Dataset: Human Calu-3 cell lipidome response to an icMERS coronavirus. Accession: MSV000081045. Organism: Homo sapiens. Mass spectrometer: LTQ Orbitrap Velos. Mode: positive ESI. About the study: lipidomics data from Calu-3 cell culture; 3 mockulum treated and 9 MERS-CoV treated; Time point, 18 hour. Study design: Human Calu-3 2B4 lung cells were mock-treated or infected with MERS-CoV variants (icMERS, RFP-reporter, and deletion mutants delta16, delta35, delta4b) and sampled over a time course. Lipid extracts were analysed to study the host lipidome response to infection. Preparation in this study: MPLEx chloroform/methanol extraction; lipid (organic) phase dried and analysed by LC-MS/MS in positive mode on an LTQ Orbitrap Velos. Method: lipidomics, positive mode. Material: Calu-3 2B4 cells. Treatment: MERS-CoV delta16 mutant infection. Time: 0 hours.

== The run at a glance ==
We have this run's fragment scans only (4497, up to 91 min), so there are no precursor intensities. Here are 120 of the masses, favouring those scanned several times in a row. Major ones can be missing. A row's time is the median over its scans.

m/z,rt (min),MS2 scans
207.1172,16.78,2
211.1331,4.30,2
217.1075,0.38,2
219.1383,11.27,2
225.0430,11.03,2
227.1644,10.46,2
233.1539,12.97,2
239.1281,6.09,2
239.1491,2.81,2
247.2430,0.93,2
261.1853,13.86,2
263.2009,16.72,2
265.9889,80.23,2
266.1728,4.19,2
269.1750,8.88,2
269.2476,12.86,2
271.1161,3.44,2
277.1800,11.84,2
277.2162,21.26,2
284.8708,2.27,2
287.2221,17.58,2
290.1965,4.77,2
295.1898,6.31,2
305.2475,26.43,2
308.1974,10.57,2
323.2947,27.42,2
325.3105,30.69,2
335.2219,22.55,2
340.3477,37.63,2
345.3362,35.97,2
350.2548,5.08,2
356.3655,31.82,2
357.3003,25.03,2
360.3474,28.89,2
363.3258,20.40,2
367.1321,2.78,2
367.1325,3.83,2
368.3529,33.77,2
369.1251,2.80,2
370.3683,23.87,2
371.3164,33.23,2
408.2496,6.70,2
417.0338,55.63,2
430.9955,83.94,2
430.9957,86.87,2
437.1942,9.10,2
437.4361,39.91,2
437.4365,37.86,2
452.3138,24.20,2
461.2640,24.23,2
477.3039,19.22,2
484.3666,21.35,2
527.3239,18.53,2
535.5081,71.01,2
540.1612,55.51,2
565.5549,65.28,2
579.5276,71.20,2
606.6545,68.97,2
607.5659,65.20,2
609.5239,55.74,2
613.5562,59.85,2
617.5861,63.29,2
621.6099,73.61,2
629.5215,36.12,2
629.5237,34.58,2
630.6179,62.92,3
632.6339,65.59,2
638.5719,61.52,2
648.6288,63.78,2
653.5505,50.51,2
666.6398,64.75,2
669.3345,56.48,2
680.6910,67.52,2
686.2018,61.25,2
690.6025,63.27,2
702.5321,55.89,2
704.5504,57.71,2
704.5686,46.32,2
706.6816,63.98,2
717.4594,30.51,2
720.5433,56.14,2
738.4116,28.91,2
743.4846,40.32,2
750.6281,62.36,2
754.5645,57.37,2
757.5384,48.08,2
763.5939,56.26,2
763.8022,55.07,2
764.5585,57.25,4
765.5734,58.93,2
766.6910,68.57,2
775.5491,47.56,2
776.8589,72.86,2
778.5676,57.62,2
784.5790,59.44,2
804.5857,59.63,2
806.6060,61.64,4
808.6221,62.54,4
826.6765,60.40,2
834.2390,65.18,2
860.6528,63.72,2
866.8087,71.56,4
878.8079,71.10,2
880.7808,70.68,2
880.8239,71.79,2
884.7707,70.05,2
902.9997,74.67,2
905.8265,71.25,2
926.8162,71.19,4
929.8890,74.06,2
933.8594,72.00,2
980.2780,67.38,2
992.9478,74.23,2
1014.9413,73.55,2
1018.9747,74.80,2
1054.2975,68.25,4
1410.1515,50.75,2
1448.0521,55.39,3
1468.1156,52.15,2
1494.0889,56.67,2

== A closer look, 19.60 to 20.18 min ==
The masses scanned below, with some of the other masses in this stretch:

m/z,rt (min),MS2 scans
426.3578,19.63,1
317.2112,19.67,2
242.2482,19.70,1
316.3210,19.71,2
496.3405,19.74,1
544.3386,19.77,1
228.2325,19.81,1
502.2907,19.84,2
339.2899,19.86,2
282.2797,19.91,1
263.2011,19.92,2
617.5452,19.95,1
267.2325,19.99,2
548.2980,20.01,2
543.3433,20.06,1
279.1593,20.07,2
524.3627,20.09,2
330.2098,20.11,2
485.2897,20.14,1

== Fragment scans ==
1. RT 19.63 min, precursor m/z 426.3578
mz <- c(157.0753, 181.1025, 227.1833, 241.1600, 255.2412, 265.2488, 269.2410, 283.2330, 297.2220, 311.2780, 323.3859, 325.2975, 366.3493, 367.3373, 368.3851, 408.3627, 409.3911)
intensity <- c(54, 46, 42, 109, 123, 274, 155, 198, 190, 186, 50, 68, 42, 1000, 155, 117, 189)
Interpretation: The ion is C25H48NO4+. A better scan would help confirm this.

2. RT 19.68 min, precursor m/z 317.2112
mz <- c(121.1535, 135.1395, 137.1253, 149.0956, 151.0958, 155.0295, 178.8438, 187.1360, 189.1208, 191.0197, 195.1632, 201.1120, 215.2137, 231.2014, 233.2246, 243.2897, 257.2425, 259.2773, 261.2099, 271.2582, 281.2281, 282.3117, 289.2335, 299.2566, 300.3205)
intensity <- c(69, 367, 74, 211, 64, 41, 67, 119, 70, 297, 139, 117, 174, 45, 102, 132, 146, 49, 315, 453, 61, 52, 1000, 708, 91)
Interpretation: The ion is C20H29O3+. A better scan would help confirm this.

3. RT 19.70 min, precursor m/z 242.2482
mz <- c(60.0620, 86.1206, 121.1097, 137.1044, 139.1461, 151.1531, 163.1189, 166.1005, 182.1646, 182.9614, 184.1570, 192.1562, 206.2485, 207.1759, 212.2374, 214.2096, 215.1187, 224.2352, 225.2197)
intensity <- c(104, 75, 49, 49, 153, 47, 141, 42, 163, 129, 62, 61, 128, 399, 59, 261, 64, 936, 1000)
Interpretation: Ion formula probably C15H32NO+. A better scan would help confirm this.

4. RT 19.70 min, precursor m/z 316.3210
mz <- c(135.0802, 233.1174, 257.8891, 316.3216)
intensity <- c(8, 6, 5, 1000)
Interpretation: Ion formula probably C19H42NO2+.

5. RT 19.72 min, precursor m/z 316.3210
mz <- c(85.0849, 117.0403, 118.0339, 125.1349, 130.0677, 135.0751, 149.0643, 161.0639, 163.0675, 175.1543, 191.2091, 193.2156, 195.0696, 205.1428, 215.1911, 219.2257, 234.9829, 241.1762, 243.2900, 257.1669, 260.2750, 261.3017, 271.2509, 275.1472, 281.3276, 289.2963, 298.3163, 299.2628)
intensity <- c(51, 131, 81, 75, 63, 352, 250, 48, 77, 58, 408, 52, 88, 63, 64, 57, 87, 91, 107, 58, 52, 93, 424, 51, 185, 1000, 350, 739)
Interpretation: Ion formula probably C19H42NO2+.

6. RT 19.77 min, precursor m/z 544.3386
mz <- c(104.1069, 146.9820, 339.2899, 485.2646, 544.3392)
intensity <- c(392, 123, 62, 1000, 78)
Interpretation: Ion formula probably C28H51NO7P+.

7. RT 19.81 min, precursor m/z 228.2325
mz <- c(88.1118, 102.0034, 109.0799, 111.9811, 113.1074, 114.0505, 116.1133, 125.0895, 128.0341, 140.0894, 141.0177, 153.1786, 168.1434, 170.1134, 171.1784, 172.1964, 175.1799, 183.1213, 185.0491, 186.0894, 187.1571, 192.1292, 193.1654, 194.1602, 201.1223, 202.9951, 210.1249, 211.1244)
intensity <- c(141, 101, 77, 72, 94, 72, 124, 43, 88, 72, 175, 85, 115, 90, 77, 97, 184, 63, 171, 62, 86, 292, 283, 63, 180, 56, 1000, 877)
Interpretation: Ion formula probably C14H30NO+. A better scan would help confirm this. Much of the strong signal is not assigned to this ion.

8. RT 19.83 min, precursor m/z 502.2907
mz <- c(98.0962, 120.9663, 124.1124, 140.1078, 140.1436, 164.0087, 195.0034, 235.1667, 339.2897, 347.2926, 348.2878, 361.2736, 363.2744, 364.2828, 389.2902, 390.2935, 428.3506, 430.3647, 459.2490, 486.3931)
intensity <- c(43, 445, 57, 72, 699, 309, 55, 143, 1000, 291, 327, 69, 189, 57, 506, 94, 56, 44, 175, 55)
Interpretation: Ion C23H46NNaO7P+, likely [M+Na]+ of C23H46NO7P; structure open. (p = 1.00). Class: Glycerophospholipids.
Peak assignments: m/z 98.0962 C6H12N+; m/z 124.1124 C8H14N+; m/z 140.1078 C8H14NO+; m/z 140.1436 C9H18N+; m/z 164.0087 C2H8NNaO4P+; m/z 195.0034 C3H9NaO6P+; m/z 235.1667 C13H24NaO2+; m/z 339.2897 C21H39O3+; m/z 347.2926 C21H40NaO2+; m/z 348.2878 C20H39NNaO2+; m/z 364.2828 C20H39NNaO3+; m/z 459.2490 C21H41NaO7P+

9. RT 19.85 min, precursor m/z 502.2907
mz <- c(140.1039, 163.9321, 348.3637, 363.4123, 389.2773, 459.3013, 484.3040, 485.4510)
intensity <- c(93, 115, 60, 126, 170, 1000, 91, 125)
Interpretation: The ion is C23H46NNaO7P+. A better scan would help confirm this. Much of the strong signal is not assigned to this ion.

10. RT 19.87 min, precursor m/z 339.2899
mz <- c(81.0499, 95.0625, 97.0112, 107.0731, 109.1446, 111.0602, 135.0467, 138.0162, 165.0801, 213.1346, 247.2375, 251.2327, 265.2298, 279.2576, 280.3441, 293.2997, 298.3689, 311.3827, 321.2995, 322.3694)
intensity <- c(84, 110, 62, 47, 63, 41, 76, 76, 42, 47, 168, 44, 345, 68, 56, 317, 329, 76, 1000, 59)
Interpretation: The ion is C21H39O3+. A better scan would help confirm this. Much of the strong signal is not assigned to this ion.

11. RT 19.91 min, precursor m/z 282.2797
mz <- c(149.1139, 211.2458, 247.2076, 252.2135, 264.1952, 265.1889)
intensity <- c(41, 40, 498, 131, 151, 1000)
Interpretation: The ion is C18H36NO+. A better scan would help confirm this. Much of the strong signal is not assigned to this ion.

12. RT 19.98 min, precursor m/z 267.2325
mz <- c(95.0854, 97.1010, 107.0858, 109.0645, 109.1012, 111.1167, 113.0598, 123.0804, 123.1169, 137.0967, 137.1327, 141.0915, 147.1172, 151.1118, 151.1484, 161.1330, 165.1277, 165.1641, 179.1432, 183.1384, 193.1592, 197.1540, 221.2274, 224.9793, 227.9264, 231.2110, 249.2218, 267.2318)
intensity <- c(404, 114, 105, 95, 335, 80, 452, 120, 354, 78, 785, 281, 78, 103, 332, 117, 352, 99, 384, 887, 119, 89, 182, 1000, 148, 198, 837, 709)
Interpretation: Ion C17H31O2+, likely [M+H]+ of C17H30O2; structure open. (p = 0.74).
Peak assignments: m/z 95.0854 C7H11+; m/z 97.1010 C7H13+; m/z 107.0858 C8H11+; m/z 109.0645 C7H9O+; m/z 109.1012 C8H13+; m/z 111.1167 C8H15+; m/z 113.0598 C6H9O2+; m/z 123.0804 C8H11O+; m/z 123.1169 C9H15+; m/z 137.0967 C9H13O+; m/z 137.1327 C10H17+; m/z 141.0915 C8H13O2+; m/z 151.1118 C10H15O+; m/z 151.1484 C11H19+; m/z 165.1277 C11H17O+; m/z 165.1641 C12H21+; m/z 179.1432 C12H19O+; m/z 183.1384 C11H19O2+; m/z 193.1592 C13H21O+; m/z 197.1540 C12H21O2+; m/z 221.2274 C16H29+; m/z 231.2110 C17H27+; m/z 249.2218 C17H29O+; m/z 267.2318 C17H31O2+ precursor
Candidates for C17H30O2 [M+H]+, with the chance of each: 4-dodecyl-2-methyl-2H-furan-5-one, CCCCCCCCCCCCC1=CC(C)OC1=O, p=0.22; Capensifuranone, CCCC(C)CC(C)CC(C)C1OC(=O)C(C)=C1C, p=0.07; 2-heptyl-4-hexyl-2H-furan-5-one, CCCCCCCC1C=C(CCCCCC)C(=O)O1, p=0.06; not listed, p=0.65

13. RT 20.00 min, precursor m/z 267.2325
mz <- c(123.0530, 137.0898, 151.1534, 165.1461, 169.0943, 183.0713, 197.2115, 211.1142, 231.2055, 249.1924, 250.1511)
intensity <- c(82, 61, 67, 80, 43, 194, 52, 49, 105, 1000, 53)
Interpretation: The ion is C17H31O2+. A better scan would help confirm this. Much of the strong signal is not assigned to this ion.

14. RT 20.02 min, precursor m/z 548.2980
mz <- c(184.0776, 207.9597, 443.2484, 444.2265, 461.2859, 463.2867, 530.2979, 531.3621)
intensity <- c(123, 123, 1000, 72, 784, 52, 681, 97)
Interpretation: Ion formula probably C24H48NNaO9P+. A better scan would help confirm this.

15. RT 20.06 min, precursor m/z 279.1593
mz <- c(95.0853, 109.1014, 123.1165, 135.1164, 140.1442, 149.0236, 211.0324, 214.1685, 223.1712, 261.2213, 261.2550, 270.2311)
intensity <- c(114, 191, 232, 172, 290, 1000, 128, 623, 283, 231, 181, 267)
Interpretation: Ion C16H23O4+, likely [M+H]+ of C16H22O4; structure open.

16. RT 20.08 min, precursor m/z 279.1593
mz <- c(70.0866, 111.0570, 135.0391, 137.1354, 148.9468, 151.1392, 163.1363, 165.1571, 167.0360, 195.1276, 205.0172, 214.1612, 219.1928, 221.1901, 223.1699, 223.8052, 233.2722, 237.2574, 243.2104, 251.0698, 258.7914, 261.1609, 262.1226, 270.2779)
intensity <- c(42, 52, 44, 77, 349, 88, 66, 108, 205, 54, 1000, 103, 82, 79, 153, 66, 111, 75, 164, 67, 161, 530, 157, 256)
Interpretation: Ion formula probably C16H23O4+. Much of the strong signal is not assigned to this ion.

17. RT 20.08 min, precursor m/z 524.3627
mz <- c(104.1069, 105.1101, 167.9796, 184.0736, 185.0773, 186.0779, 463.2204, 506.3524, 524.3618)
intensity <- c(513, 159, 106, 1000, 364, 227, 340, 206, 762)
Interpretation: Ion formula probably C26H53NO7P+. The selected precursor is its M+2 isotope peak. (p = 0.70)

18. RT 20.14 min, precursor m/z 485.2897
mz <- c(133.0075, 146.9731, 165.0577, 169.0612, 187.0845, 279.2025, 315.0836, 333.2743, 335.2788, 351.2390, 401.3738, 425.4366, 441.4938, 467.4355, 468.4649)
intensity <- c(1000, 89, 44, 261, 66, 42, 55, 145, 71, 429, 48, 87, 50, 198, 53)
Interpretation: The ion is C29H41O6+. A better scan would help confirm this. Much of the strong signal is not assigned to this ion.

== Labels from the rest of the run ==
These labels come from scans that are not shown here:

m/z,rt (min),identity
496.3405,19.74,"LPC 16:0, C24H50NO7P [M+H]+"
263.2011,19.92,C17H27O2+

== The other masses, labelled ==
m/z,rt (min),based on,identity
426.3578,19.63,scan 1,probably C25H48NO4+
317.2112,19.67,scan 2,probably C20H29O3+
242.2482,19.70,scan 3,tentatively C15H32NO+
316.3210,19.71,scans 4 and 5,tentatively C19H42NO2+
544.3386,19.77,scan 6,tentatively C28H51NO7P+
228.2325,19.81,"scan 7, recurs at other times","tentatively C14H30NO+ (the spectrum may be mixed) (perhaps background, or a peak's tail)"
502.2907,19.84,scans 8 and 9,probably C23H46NO7P [M+Na]+
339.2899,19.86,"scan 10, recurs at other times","probably C21H39O3+ (the spectrum may be mixed) (perhaps background, or a peak's tail)"
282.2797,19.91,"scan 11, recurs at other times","probably C18H36NO+ (the spectrum may be mixed) (perhaps background, or a peak's tail)"
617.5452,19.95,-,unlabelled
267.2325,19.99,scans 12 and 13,probably C17H30O2 [M+H]+
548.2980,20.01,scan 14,tentatively C24H48NNaO9P+
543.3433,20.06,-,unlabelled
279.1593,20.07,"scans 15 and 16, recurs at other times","probably C16H22O4 [M+H]+ (perhaps background, or a peak's tail)"
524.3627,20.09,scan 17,perhaps an isotope peak of C26H53NO7P+
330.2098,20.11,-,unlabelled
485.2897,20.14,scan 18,probably C29H41O6+ (the spectrum may be mixed)